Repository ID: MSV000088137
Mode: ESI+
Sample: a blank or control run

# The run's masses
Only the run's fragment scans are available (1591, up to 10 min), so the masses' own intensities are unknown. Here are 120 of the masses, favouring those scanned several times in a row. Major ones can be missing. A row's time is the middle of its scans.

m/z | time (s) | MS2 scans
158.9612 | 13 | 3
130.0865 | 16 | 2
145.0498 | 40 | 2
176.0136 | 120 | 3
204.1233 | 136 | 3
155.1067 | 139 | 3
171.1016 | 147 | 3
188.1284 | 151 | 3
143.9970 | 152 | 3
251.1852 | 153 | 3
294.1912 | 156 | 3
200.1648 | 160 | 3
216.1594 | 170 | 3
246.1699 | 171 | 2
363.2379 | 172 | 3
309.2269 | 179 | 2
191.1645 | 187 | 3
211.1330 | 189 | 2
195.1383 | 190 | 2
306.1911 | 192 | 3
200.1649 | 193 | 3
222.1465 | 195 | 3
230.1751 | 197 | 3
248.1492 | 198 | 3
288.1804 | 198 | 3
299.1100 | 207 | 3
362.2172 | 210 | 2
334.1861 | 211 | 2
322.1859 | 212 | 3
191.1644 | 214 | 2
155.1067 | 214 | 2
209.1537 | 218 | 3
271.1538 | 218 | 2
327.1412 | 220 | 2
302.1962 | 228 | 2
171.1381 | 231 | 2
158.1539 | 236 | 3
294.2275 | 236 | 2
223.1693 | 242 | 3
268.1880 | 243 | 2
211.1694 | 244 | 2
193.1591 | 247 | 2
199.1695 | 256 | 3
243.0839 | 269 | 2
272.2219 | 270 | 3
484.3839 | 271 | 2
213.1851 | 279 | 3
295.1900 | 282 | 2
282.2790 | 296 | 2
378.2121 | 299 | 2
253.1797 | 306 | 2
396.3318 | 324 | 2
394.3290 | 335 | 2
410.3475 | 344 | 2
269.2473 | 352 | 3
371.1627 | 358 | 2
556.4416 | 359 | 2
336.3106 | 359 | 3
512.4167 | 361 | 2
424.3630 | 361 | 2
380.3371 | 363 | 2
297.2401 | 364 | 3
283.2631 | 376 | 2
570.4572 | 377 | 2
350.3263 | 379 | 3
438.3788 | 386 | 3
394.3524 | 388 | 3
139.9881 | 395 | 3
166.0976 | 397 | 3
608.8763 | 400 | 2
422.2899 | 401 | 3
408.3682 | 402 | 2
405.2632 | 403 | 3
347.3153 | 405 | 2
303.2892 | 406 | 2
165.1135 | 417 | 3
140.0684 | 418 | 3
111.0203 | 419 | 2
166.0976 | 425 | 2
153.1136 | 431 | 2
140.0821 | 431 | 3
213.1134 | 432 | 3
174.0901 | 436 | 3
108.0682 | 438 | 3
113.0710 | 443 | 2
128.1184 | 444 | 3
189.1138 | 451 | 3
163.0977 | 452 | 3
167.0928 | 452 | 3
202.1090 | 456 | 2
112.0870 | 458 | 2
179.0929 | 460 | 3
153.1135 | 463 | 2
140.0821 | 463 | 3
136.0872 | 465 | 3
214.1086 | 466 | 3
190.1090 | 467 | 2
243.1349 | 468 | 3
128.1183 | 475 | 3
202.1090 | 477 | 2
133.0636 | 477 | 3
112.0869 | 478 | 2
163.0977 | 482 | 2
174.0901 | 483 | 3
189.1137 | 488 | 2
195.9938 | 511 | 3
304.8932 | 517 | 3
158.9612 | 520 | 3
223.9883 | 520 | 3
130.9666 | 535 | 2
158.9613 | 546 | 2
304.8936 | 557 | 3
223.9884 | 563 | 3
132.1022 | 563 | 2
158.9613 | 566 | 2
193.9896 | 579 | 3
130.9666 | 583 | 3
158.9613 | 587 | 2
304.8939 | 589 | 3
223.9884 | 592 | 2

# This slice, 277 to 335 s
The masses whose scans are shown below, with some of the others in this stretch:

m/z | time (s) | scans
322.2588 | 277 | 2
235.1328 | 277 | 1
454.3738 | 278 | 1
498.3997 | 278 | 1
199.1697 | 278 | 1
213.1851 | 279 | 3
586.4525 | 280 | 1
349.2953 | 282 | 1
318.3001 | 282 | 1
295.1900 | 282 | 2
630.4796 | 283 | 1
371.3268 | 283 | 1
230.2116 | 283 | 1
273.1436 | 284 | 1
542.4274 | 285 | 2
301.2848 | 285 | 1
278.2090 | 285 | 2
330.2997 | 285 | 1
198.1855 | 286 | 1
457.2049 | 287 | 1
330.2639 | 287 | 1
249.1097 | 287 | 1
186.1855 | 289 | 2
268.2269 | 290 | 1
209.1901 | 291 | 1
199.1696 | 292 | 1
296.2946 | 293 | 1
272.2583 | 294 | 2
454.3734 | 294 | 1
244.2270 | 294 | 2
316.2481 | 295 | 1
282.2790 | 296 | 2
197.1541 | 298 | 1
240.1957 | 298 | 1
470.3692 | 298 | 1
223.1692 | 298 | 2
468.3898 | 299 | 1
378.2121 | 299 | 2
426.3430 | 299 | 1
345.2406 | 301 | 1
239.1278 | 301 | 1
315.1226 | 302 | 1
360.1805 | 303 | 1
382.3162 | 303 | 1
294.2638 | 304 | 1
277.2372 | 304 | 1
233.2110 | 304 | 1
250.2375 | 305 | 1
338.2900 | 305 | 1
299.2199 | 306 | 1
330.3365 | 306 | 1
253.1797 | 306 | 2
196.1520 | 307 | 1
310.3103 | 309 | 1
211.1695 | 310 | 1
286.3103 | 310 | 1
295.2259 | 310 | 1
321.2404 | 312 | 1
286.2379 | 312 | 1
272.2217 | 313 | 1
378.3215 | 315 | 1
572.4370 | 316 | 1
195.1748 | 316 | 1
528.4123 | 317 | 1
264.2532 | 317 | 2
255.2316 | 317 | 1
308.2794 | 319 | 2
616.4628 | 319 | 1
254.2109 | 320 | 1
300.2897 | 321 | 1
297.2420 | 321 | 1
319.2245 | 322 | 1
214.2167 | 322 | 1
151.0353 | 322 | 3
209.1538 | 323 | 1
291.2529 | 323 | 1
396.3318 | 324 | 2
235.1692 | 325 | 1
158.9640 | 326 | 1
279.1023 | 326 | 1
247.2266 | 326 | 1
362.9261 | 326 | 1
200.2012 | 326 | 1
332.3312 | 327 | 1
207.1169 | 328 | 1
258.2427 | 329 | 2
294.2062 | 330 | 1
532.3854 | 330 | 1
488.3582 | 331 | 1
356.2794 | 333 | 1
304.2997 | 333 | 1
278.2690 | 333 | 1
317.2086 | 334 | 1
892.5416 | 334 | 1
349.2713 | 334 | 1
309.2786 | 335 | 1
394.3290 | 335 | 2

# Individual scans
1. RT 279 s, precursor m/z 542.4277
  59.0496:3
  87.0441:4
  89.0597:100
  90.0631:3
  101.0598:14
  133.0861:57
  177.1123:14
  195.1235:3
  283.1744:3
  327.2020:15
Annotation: C27H60NO9+; most likely C27H56O9 as [M+NH4]+. No structure assigned. Class: Organooxygen compounds.
Ranked candidates for C27H56O9 [M+NH4]+:
- CCCCCCCCCCCOCCOCCOCCOCCOCCOCCOCCOCCO, p=18%
- CCCCCCCCCC(C)OCCOCCOCCOCCOCCOCCOCCOCCO (in silico), p=10%
- CCCCCCCCC(CC)OCCOCCOCCOCCOCCOCCOCCOCCO (in silico), p=4%
- none of these, p=68%
Peak formulas, by exact mass:
- 327.2020: C14H31O8+
- 177.1123: C8H17O4+
- 133.0861: C6H13O3+
- 101.0598: C5H9O2+
- 89.0597: C4H9O2+
- 87.0441: C4H7O2+

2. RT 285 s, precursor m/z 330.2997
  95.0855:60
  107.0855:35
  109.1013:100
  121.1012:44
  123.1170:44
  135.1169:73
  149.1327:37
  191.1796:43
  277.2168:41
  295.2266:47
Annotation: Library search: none. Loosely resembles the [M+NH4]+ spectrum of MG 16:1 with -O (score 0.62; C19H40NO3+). Formula candidates: C19H40NO3+, score 0.47. Fragments with one fitting formula: 123.1170 C9H15+, 121.1012 C9H13+, 109.1013 C8H13+, 107.0855 C8H11+, 95.0855 C7H11+.

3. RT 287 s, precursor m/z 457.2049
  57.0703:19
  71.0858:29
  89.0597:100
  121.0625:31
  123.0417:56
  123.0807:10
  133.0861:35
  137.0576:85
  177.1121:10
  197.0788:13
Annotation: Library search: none. Formula candidates: C20H34NaO10+, score 0.35. Fragments with one fitting formula: 133.0861 C6H13O3+, 123.0807 C8H11O+, 89.0597 C4H9O2+, 71.0858 C5H11+, 57.0703 C4H9+.

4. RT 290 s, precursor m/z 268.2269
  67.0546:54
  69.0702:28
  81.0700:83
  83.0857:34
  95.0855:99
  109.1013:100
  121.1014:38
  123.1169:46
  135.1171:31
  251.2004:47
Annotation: The ion is C16H30NO2+.
Peak formulas, by exact mass:
- 251.2004: C16H27O2+ loss of NH3
- 135.1171: C10H15+
- 123.1169: C9H15+
- 121.1014: C9H13+
- 109.1013: C8H13+
- 95.0855: C7H11+
- 83.0857: C6H11+
- 81.0700: C6H9+
- 69.0702: C5H9+
- 67.0546: C5H7+

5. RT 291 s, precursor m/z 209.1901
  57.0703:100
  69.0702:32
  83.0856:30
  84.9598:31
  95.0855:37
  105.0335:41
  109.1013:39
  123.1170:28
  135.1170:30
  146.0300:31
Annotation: The ion is C14H25O+.
Peak formulas, by exact mass:
- 135.1170: C10H15+ loss of C4H10O
- 123.1170: C9H15+ loss of C5H10O
- 109.1013: C8H13+
- 95.0855: C7H11+
- 83.0856: C6H11+
- 69.0702: C5H9+
- 57.0703: C4H9+

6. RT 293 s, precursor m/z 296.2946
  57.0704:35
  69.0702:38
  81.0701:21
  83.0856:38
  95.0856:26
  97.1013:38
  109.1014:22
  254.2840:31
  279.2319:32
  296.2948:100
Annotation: The ion is C19H38NO+.
Peak formulas, by exact mass:
- 296.2948: C19H38NO+ precursor
- 254.2840: C17H36N+ loss of C2H2O
- 109.1014: C8H13+
- 97.1013: C7H13+
- 95.0856: C7H11+
- 83.0856: C6H11+
- 81.0701: C6H9+
- 69.0702: C5H9+
- 57.0704: C4H9+

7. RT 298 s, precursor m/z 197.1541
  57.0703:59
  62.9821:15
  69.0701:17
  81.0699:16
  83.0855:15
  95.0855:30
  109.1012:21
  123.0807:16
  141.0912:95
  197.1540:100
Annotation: C12H21O2+; most likely C12H20O2 as [M+H]+. No structure assigned.
Peak formulas, by exact mass:
- 197.1540: C12H21O2+ precursor
- 141.0912: C8H13O2+ loss of C4H8
- 123.0807: C8H11O+ loss of C4H10O
- 109.1012: C8H13+ loss of C4H8O2
- 95.0855: C7H11+
- 83.0855: C6H11+
- 81.0699: C6H9+
- 69.0701: C5H9+
- 57.0703: C4H9+

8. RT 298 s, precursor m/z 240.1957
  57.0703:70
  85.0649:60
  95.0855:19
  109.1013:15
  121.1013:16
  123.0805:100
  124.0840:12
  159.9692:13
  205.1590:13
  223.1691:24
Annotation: The ion is C14H26NO2+.
Peak formulas, by exact mass:
- 223.1691: C14H23O2+ loss of NH3
- 205.1590: C14H21O+ loss of H2O + NH3
- 123.0805: C8H11O+
- 121.1013: C9H13+
- 109.1013: C8H13+
- 95.0855: C7H11+
- 85.0649: C5H9O+
- 57.0703: C4H9+

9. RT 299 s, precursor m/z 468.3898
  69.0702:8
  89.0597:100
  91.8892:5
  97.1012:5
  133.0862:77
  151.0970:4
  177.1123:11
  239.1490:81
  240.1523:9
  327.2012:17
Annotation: C24H54NO7+; most likely C24H50O7 as [M+NH4]+. No structure assigned.
Ranked candidates for C24H50O7 [M+NH4]+:
- OCCCCCCCCCCCCCCOCCOCCOCCOCCOCCO (in silico), p=8%
- CCCCCCCCCCCCC(O)COCCOCCOCCOCCOCCO, p=6%
- Hexaethylene glycol monododecyl ether, CCCCCCCCCCCCOCCOCCOCCOCCOCCOCCO, p=4%
- none of these, p=82%
Peak formulas, by exact mass:
- 239.1490: C10H23O6+
- 151.0970: C6H15O4+
- 97.1012: C7H13+
- 69.0702: C5H9+

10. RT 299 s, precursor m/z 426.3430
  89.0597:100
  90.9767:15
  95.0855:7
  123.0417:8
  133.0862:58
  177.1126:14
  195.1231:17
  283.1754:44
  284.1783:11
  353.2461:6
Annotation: C21H48NO7+; most likely C21H44O7 as [M+NH4]+. No structure assigned.
Ranked candidates for C21H44O7 [M+NH4]+:
- CCCCCCC(CC)OCCOCCOCCOCCOCCOCCO, p=7%
- CCCCCCCC(C)OCCOCCOCCOCCOCCOCCO (in silico), p=6%
- CCCCCCCCCOCCOCCOCCOCCOCCOCCO, p=5%
- CCCCC(CCCC)OCCOCCOCCOCCOCCOCCO (in silico), p=4%
- CCCCCC(CCC)OCCOCCOCCOCCOCCOCCO, p=3%
- none of these, p=75%
Peak formulas, by exact mass:
- 283.1754: C12H27O7+
- 195.1231: C8H19O5+
- 177.1126: C8H17O4+
- 133.0862: C6H13O3+
- 95.0855: C7H11+
- 89.0597: C4H9O2+

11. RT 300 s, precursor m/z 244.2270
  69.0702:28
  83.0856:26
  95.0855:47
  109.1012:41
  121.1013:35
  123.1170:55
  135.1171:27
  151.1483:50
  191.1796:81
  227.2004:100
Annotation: The ion is C14H30NO2+.
Peak formulas, by exact mass:
- 227.2004: C14H27O2+ loss of NH3
- 191.1796: C14H23+ loss of 2 H2O + NH3
- 151.1483: C11H19+
- 123.1170: C9H15+
- 121.1013: C9H13+
- 109.1012: C8H13+
- 95.0855: C7H11+
- 83.0856: C6H11+
- 69.0702: C5H9+

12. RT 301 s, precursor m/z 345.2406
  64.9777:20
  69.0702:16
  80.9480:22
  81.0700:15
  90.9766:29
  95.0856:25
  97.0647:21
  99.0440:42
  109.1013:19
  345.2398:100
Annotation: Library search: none. No confident formula. Fragments with one fitting formula: 109.1013 C8H13+, 99.0440 C5H7O2+, 97.0647 C6H9O+, 95.0856 C7H11+, 81.0700 C6H9+, 69.0702 C5H9+.

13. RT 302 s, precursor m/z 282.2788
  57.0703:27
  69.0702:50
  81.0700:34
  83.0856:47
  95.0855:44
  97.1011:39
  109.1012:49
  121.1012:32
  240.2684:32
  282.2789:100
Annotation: The ion is C18H36NO+.
Peak formulas, by exact mass:
- 282.2789: C18H36NO+ precursor
- 240.2684: C16H34N+ loss of C2H2O
- 121.1012: C9H13+
- 109.1012: C8H13+
- 97.1011: C7H13+
- 95.0855: C7H11+
- 83.0856: C6H11+
- 81.0700: C6H9+
- 69.0702: C5H9+
- 57.0703: C4H9+

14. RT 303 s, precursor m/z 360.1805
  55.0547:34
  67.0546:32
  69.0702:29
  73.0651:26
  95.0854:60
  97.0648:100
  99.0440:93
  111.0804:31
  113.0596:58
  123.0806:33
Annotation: The ion is C20H26NO5+.
Peak formulas, by exact mass:
- 123.0806: C8H11O+
- 113.0596: C6H9O2+
- 111.0804: C7H11O+
- 99.0440: C5H7O2+
- 97.0648: C6H9O+
- 95.0854: C7H11+
- 73.0651: C4H9O+
- 69.0702: C5H9+
- 67.0546: C5H7+
- 55.0547: C4H7+

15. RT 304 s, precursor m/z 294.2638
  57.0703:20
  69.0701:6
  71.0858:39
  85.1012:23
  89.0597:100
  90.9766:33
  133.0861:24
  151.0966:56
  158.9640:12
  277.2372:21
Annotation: C15H36NO4+; most likely C15H32O4 as [M+NH4]+. No structure assigned. Class: Organooxygen compounds.
Ranked candidates for C15H32O4 [M+NH4]+:
- 2-[2-(2-nonoxyethoxy)ethoxy]ethanol, CCCCCCCCCOCCOCCOCCO, p=49%
- 2-[2-[2-(7-methyloctoxy)ethoxy]ethoxy]ethanol, CC(C)CCCCCCOCCOCCOCCO, p=4%
- 2-[2-[2-(6-methyloctoxy)ethoxy]ethoxy]ethanol, CCC(C)CCCCCOCCOCCOCCO, p=4%
- none of these, p=43%
Peak formulas, by exact mass:
- 277.2372: C15H33O4+ loss of NH3
- 151.0966: C6H15O4+
- 85.1012: C6H13+
- 71.0858: C5H11+
- 69.0701: C5H9+
- 57.0703: C4H9+

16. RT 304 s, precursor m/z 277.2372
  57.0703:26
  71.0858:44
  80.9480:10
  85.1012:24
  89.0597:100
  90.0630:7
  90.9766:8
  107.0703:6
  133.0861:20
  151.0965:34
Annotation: Appears at about the same time as scan 15, and together they fit one molecule, C15H32O4, as [M+NH4]+ there and [M+H]+ here. Tentatively 2-[2-(2-nonoxyethoxy)ethoxy]ethanol, CCCCCCCCCOCCOCCOCCO (C15H32O4, [M+H]+).
Ranked candidates for C15H32O4 [M+H]+:
- 2-[2-(2-nonoxyethoxy)ethoxy]ethanol, CCCCCCCCCOCCOCCOCCO, p=66%
- none of these, p=34%
Peak formulas, by exact mass:
- 151.0965: C6H15O4+
- 107.0703: C4H11O3+
- 85.1012: C6H13+
- 71.0858: C5H11+
- 57.0703: C4H9+

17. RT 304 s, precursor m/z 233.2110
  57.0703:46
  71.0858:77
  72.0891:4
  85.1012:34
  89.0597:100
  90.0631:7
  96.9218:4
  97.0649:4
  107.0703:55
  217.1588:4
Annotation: Tentatively 2-(2-nonoxyethoxy)ethanol, CCCCCCCCCOCCOCCO (C13H28O3, [M+H]+). Class: Organooxygen compounds.
Ranked candidates for C13H28O3 [M+H]+:
- 2-(2-nonoxyethoxy)ethanol, CCCCCCCCCOCCOCCO, p=57%
- 2-[2-(7-methyloctoxy)ethoxy]ethanol, CC(C)CCCCCCOCCOCCO, p=4%
- none of these, p=39%
Peak formulas, by exact mass:
- 107.0703: C4H11O3+
- 85.1012: C6H13+
- 71.0858: C5H11+
- 57.0703: C4H9+

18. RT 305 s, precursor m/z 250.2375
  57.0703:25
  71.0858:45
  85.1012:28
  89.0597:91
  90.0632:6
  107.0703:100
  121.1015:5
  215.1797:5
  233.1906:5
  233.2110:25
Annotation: Elutes with scan 17, and the two masses fit one molecule, C13H28O3, as [M+H]+ there and [M+NH4]+ here. The ion is then C13H32NO3+.
Ranked candidates for C13H28O3 [M+NH4]+:
- 2-(2-nonoxyethoxy)ethanol, CCCCCCCCCOCCOCCO, p=41%
- 2-[2-(7-methyloctoxy)ethoxy]ethanol, CC(C)CCCCCCOCCOCCO, p=9%
- 2-[2-(6-methyloctoxy)ethoxy]ethanol, CCC(C)CCCCCOCCOCCO, p=4%
- none of these, p=46%
Peak formulas, by exact mass:
- 233.2110: C13H29O3+ loss of NH3
- 121.1015: C9H13+
- 107.0703: C4H11O3+
- 85.1012: C6H13+
- 71.0858: C5H11+
- 57.0703: C4H9+

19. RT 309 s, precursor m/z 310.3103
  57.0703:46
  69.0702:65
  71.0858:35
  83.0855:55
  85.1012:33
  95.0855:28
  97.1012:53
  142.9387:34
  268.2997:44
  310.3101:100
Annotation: The ion is C20H40NO+.
Peak formulas, by exact mass:
- 310.3101: C20H40NO+ precursor
- 268.2997: C18H38N+ loss of C2H2O
- 97.1012: C7H13+
- 95.0855: C7H11+
- 85.1012: C6H13+
- 83.0855: C6H11+
- 71.0858: C5H11+
- 69.0702: C5H9+
- 57.0703: C4H9+

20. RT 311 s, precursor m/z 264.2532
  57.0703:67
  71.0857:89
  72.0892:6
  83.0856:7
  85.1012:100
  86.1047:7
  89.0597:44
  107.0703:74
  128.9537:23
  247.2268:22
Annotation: C14H34NO3+; most likely C14H30O3 as [M+NH4]+. No structure assigned.
Ranked candidates for C14H30O3 [M+NH4]+:
- 2-(2-decoxyethoxy)ethanol, CCCCCCCCCCOCCOCCO, p=24%
- 2-[2-(8-methylnonoxy)ethoxy]ethanol, CC(C)CCCCCCCOCCOCCO, p=8%
- 2-[2-(7-methylnonoxy)ethoxy]ethanol, CCC(C)CCCCCCOCCOCCO, p=4%
- none of these, p=64%
Peak formulas, by exact mass:
- 247.2268: C14H31O3+ loss of NH3
- 107.0703: C4H11O3+
- 85.1012: C6H13+
- 83.0856: C6H11+
- 71.0857: C5H11+
- 57.0703: C4H9+

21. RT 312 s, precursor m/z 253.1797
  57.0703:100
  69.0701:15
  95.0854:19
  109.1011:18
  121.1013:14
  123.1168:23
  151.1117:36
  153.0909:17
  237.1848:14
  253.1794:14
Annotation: The ion is C15H25O3+.
Peak formulas, by exact mass:
- 253.1794: C15H25O3+ precursor
- 153.0909: C9H13O2+
- 151.1117: C10H15O+
- 123.1168: C9H15+
- 121.1013: C9H13+
- 109.1011: C8H13+
- 95.0854: C7H11+
- 69.0701: C5H9+
- 57.0703: C4H9+

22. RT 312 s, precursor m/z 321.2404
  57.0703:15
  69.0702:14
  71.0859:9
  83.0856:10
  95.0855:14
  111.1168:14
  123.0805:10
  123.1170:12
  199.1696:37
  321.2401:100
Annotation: C18H34NaO3+; most likely C18H34O3 as [M+Na]+. No structure assigned. A better scan would help confirm this.
Peak formulas, by exact mass:
- 321.2401: C18H34NaO3+ precursor
- 199.1696: C12H23O2+
- 123.1170: C9H15+
- 123.0805: C8H11O+
- 111.1168: C8H15+
- 95.0855: C7H11+
- 83.0856: C6H11+
- 71.0859: C5H11+
- 69.0702: C5H9+
- 57.0703: C4H9+

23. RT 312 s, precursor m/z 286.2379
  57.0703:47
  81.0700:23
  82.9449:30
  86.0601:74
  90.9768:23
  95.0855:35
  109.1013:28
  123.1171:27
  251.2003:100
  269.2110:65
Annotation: The ion is C16H32NO3+.
Peak formulas, by exact mass:
- 269.2110: C16H29O3+ loss of NH3
- 251.2003: C16H27O2+ loss of H2O + NH3
- 123.1171: C9H15+
- 109.1013: C8H13+
- 95.0855: C7H11+
- 81.0700: C6H9+
- 57.0703: C4H9+

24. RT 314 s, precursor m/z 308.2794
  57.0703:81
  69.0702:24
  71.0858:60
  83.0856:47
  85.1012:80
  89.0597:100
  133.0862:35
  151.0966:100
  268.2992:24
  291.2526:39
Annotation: C16H38NO4+; most likely C16H34O4 as [M+NH4]+. No structure assigned. Class: Organooxygen compounds.
Ranked candidates for C16H34O4 [M+NH4]+:
- 2-[2-(2-decoxyethoxy)ethoxy]ethanol, CCCCCCCCCCOCCOCCOCCO, p=49%
- 2-[2-[2-(8-methylnonoxy)ethoxy]ethoxy]ethanol, CC(C)CCCCCCCOCCOCCOCCO, p=14%
- 2-[2-[2-(3-methylnonoxy)ethoxy]ethoxy]ethanol, CCCCCCC(C)CCOCCOCCOCCO, p=6%
- 2-[2-[2-(7-methylnonoxy)ethoxy]ethoxy]ethanol, CCC(C)CCCCCCOCCOCCOCCO, p=4%
- none of these, p=27%
Peak formulas, by exact mass:
- 291.2526: C16H35O4+ loss of NH3
- 151.0966: C6H15O4+
- 85.1012: C6H13+
- 83.0856: C6H11+
- 71.0858: C5H11+
- 69.0702: C5H9+
- 57.0703: C4H9+

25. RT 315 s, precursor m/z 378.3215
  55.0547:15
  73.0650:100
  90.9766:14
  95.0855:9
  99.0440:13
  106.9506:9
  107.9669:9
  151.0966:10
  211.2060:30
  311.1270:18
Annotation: C20H44NO5+; most likely C20H40O5 as [M+NH4]+. No structure assigned.
Peak formulas, by exact mass:
- 151.0966: C6H15O4+
- 99.0440: C5H7O2+
- 95.0855: C7H11+
- 73.0650: C4H9O+
- 55.0547: C4H7+

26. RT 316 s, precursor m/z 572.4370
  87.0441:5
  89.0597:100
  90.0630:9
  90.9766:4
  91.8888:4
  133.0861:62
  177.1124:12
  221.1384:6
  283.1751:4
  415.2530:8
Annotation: C28H62NO10+; most likely C28H58O10 as [M+NH4]+. No structure assigned. Class: Organooxygen compounds.
Ranked candidates for C28H58O10 [M+NH4]+:
- CCCCCCCCCCOCCOCCOCCOCCOCCOCCOCCOCCOCCO, p=13%
- CCCCCCC(CCC)OCCOCCOCCOCCOCCOCCOCCOCCOCCO, p=5%
- CCCCCCCCC(C)OCCOCCOCCOCCOCCOCCOCCOCCOCCO (in silico), p=4%
- none of these, p=78%
Peak formulas, by exact mass:
- 415.2530: C18H39O10+
- 283.1751: C12H27O7+
- 221.1384: C10H21O5+
- 177.1124: C8H17O4+
- 133.0861: C6H13O3+
- 89.0597: C4H9O2+
- 87.0441: C4H7O2+

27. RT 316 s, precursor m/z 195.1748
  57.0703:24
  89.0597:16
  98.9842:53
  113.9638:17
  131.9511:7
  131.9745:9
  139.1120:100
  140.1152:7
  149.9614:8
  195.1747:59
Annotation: C13H23O+; most likely C13H22O as [M+H]+. No structure assigned.
Peak formulas, by exact mass:
- 195.1747: C13H23O+ precursor
- 139.1120: C9H15O+ loss of C4H8
- 57.0703: C4H9+

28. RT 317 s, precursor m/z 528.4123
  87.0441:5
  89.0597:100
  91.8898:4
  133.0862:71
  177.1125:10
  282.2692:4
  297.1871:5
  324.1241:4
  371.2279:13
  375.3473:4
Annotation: C26H58NO9+; most likely C26H54O9 as [M+NH4]+. No structure assigned. Class: Organooxygen compounds.
Ranked candidates for C26H54O9 [M+NH4]+:
- CCCCCCCCCCOCCOCCOCCOCCOCCOCCOCCOCCO, p=12%
- CCCCCCC(CCC)OCCOCCOCCOCCOCCOCCOCCOCCO, p=7%
- CCCCCCCCC(C)OCCOCCOCCOCCOCCOCCOCCOCCO (in silico), p=4%
- none of these, p=77%
Peak formulas, by exact mass:
- 371.2279: C16H35O9+
- 177.1125: C8H17O4+
- 133.0862: C6H13O3+
- 89.0597: C4H9O2+
- 87.0441: C4H7O2+

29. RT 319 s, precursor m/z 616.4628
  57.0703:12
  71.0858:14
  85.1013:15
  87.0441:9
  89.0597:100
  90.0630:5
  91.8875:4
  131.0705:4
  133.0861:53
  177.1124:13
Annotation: C30H66NO11+; most likely C30H62O11 as [M+NH4]+. No structure assigned.
Ranked candidates for C30H62O11 [M+NH4]+:
- CCCCCCCCCCOCCOCCOCCOCCOCCOCCOCCOCCOCCOCCO, p=46%
- none of these, p=54%
Peak formulas, by exact mass:
- 177.1124: C8H17O4+
- 133.0861: C6H13O3+
- 131.0705: C6H11O3+
- 89.0597: C4H9O2+
- 87.0441: C4H7O2+
- 85.1013: C6H13+
- 71.0858: C5H11+
- 57.0703: C4H9+

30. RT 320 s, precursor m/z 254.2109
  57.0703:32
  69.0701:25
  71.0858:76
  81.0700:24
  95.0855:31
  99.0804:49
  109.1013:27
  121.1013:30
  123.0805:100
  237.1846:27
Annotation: The ion is C15H28NO2+.
Peak formulas, by exact mass:
- 237.1846: C15H25O2+ loss of NH3
- 123.0805: C8H11O+
- 121.1013: C9H13+
- 109.1013: C8H13+
- 99.0804: C6H11O+
- 95.0855: C7H11+
- 81.0700: C6H9+
- 71.0858: C5H11+
- 69.0701: C5H9+
- 57.0703: C4H9+

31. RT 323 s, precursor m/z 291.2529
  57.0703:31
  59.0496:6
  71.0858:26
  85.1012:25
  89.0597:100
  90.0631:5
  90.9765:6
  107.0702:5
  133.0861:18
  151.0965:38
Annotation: Elutes with scan 24, and together they fit one molecule, C16H34O4, as [M+NH4]+ there and [M+H]+ here. [M+H]+ of C16H34O4; a weak lead is 2-[2-(2-decoxyethoxy)ethoxy]ethanol, CCCCCCCCCCOCCOCCOCCO or something close to it.
Peak formulas, by exact mass:
- 151.0965: C6H15O4+
- 107.0702: C4H11O3+
- 85.1012: C6H13+
- 71.0858: C5H11+
- 59.0496: C3H7O+
- 57.0703: C4H9+

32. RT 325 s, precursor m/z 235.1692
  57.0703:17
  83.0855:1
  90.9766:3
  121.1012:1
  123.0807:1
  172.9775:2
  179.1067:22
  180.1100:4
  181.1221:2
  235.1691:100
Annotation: Likely 3,5-Ditert-butyl-4-hydroxybenzaldehyde, CC(C)(C)c1cc(C=O)cc(C(C)(C)C)c1O (C15H22O2, [M+H]+).
Ranked candidates for C15H22O2 [M+H]+:
- 3,5-Ditert-butyl-4-hydroxybenzaldehyde, CC(C)(C)c1cc(C=O)cc(C(C)(C)C)c1O, p=84%
- 3,5-Di-tert-butylsalicylaldehyde, CC(C)(C)c1cc(C=O)c(O)c(C(C)(C)C)c1, p=6%
- none of these, p=10%
Peak formulas, by exact mass:
- 235.1691: C15H23O2+ precursor
- 181.1221: C11H17O2+ loss of C4H6
- 179.1067: C11H15O2+ (piece *c1cc(C=O)cc(C(C)(C)C)c1O)
- 123.0807: C8H11O+
- 121.1012: C9H13+
- 83.0855: C6H11+
- 57.0703: C4H9+ (piece *C(C)(C)C)

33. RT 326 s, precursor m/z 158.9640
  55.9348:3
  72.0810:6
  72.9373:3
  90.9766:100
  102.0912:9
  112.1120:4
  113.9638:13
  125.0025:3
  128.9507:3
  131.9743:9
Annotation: Likely salt cluster ion.

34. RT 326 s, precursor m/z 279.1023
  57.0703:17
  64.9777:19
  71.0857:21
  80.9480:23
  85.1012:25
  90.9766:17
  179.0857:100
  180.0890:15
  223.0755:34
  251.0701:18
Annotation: C18H15O3+; most likely C18H14O3 as [M+H]+. No structure assigned. A better scan would help confirm this.
Ranked candidates for C18H14O3 [M+H]+:
- 2-ethoxy-3-phenylnaphthalene-1,4-dione, CCOC1=C(c2ccccc2)C(=O)c2ccccc2C1=O, p=25%
- 2-ethoxy-6-phenylnaphthalene-1,4-dione, CCOC1=CC(=O)c2cc(-c3ccccc3)ccc2C1=O, p=4%
- none of these, p=71%
Peak formulas, by exact mass:
- 251.0701: C16H11O3+ loss of C2H4
- 223.0755: C15H11O2+ loss of C3H4O
- 179.0857: C14H11+

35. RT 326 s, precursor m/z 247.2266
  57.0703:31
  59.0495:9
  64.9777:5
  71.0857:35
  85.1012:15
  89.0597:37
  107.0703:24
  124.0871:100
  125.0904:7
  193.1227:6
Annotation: The ion is C14H31O3+. Class: Organooxygen compounds.
Peak formulas, by exact mass:
- 107.0703: C4H11O3+
- 85.1012: C6H13+
- 71.0857: C5H11+
- 59.0495: C3H7O+
- 57.0703: C4H9+

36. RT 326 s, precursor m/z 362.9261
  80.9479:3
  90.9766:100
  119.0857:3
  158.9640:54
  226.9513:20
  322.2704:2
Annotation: Likely salt cluster ion.

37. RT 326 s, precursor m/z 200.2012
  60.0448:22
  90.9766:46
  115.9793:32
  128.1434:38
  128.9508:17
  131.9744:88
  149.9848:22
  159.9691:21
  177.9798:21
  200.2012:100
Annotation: The ion is C12H26NO+. A better scan would help confirm this. Some main peaks are unassigned, so the spectrum may be mixed.

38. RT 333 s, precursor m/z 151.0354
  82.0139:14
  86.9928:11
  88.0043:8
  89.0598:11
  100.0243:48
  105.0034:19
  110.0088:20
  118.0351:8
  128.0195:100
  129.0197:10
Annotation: Reads as magnesium adduct ion (MgC5H7N2O2+).

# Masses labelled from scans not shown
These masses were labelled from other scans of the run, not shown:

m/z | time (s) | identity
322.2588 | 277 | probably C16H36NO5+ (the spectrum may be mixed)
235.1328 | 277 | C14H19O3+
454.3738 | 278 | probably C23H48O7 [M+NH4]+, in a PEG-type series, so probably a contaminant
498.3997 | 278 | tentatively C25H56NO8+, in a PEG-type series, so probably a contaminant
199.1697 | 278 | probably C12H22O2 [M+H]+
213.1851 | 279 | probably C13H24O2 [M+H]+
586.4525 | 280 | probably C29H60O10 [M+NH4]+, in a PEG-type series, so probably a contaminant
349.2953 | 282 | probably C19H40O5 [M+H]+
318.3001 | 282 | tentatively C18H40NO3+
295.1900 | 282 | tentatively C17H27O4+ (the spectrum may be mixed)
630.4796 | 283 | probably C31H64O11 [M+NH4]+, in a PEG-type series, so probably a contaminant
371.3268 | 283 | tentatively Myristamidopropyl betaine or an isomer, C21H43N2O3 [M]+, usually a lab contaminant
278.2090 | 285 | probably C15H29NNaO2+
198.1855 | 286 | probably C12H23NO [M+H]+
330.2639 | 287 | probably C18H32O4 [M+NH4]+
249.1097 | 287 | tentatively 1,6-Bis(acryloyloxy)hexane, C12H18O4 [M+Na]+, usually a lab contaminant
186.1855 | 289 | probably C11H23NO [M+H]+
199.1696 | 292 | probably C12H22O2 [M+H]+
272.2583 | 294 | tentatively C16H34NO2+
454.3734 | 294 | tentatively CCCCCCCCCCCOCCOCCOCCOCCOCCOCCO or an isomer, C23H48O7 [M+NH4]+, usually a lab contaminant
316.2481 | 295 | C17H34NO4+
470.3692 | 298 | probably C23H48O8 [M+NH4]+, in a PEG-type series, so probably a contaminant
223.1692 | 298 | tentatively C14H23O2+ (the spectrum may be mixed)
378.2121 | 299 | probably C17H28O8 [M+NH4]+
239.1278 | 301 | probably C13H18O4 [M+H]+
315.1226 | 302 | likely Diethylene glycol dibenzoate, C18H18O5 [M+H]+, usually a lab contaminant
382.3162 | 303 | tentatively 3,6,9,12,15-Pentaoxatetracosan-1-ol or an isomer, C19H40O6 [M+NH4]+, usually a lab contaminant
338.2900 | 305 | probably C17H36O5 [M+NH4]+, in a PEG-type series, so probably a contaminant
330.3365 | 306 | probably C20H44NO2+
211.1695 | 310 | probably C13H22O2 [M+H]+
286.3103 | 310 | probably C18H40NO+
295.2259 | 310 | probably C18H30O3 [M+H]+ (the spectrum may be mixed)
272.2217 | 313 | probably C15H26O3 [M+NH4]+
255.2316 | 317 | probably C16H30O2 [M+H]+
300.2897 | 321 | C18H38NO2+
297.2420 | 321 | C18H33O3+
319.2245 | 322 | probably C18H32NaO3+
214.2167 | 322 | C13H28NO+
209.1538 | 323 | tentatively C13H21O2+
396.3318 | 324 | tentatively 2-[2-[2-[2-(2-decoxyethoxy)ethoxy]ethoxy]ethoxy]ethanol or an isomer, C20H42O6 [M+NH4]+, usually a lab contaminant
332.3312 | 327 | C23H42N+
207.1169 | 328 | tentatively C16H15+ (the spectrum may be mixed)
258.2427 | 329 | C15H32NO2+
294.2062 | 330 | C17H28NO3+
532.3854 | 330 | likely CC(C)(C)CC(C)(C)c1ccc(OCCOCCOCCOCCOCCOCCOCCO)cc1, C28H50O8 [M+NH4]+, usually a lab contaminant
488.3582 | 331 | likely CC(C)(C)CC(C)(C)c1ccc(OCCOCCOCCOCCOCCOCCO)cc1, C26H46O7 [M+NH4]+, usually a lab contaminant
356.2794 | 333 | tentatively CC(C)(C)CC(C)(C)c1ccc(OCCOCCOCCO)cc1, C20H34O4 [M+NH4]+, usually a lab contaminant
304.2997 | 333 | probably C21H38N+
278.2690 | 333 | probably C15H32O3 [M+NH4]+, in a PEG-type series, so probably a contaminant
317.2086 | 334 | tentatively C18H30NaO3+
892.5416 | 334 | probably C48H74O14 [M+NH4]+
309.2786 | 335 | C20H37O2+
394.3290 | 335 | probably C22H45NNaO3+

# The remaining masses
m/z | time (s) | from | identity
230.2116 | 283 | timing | probably [M+NH4]+ of the molecule that gives 213.1851 (C13H24O2)
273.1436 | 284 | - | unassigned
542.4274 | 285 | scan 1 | probably C27H56O9 [M+NH4]+, in a PEG-type series, so probably a contaminant
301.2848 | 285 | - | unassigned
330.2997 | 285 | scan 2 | unassigned
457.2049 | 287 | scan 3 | unassigned
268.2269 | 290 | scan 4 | C16H30NO2+
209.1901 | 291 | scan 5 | C14H25O+
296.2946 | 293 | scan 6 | C19H38NO+
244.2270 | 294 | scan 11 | C14H30NO2+
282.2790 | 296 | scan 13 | C18H36NO+
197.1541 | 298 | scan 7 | probably C12H20O2 [M+H]+
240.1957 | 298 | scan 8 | C14H26NO2+
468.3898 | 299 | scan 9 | probably C24H50O7 [M+NH4]+
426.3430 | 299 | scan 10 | probably C21H44O7 [M+NH4]+, in a PEG-type series, so probably a contaminant
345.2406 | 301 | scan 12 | unassigned
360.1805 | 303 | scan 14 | C20H26NO5+
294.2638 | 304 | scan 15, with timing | probably [M+NH4]+ of the molecule that gives 277.2372 (tentatively 2-[2-(2-nonoxyethoxy)ethoxy]ethanol), usually a lab contaminant
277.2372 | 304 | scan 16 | tentatively 2-[2-(2-nonoxyethoxy)ethoxy]ethanol, C15H32O4 [M+H]+, usually a lab contaminant
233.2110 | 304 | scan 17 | tentatively 2-(2-nonoxyethoxy)ethanol, C13H28O3 [M+H]+, usually a lab contaminant
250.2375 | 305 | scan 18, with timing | probably [M+NH4]+ of the molecule that gives 233.2110 (tentatively 2-(2-nonoxyethoxy)ethanol), usually a lab contaminant
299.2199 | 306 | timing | probably [M+Na]+ of the molecule that gives 277.2372 (tentatively 2-[2-(2-nonoxyethoxy)ethoxy]ethanol), usually a lab contaminant
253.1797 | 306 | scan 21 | C15H25O3+
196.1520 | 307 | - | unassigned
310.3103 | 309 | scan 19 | C20H40NO+
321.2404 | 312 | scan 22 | probably C18H34O3 [M+Na]+
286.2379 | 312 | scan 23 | C16H32NO3+
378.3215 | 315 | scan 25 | probably C20H40O5 [M+NH4]+
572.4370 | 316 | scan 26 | probably C28H58O10 [M+NH4]+, in a PEG-type series, so probably a contaminant
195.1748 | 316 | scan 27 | probably C13H22O [M+H]+
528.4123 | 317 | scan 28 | probably C26H54O9 [M+NH4]+, in a PEG-type series, so probably a contaminant
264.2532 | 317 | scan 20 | probably C14H30O3 [M+NH4]+
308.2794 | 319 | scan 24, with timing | probably [M+NH4]+ of the molecule that gives 291.2529 (tentatively 2-[2-(2-decoxyethoxy)ethoxy]ethanol or an isomer), usually a lab contaminant
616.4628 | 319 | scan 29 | probably C30H62O11 [M+NH4]+, in a PEG-type series, so probably a contaminant
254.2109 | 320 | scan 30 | C15H28NO2+
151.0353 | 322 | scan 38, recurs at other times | probably a magnesium adduct ion (perhaps background, or a peak's tail)
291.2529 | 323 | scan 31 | tentatively 2-[2-(2-decoxyethoxy)ethoxy]ethanol or an isomer, C16H34O4 [M+H]+, usually a lab contaminant
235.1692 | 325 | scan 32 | likely 3,5-Ditert-butyl-4-hydroxybenzaldehyde, C15H22O2 [M+H]+, usually a lab contaminant
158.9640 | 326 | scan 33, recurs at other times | probably a salt cluster ion (perhaps background, or a peak's tail)
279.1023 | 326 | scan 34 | probably C18H14O3 [M+H]+
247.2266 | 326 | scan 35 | C14H31O3+
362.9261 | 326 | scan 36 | probably a salt cluster ion
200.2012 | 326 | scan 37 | probably C12H26NO+ (the spectrum may be mixed)
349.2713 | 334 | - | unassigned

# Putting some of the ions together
- At 279 s, 2 masses probably come from one molecule, C13H24O2: 213.1851 [M+H]+ and 230.2116 [M+NH4]+.
- At 304 s, 3 masses probably come from one molecule, tentatively 2-[2-(2-nonoxyethoxy)ethoxy]ethanol (C15H32O4), usually a lab contaminant: 277.2372 [M+H]+, 299.2199 [M+Na]+ and 294.2638 [M+NH4]+.
- At 304 s, 2 masses probably come from one molecule, tentatively 2-(2-nonoxyethoxy)ethanol (C13H28O3), usually a lab contaminant: 233.2110 [M+H]+ and 250.2375 [M+NH4]+.
- At 323 s, 2 masses probably come from one molecule, tentatively 2-[2-(2-decoxyethoxy)ethoxy]ethanol or an isomer (C16H34O4), usually a lab contaminant: 291.2529 [M+H]+ and 308.2794 [M+NH4]+.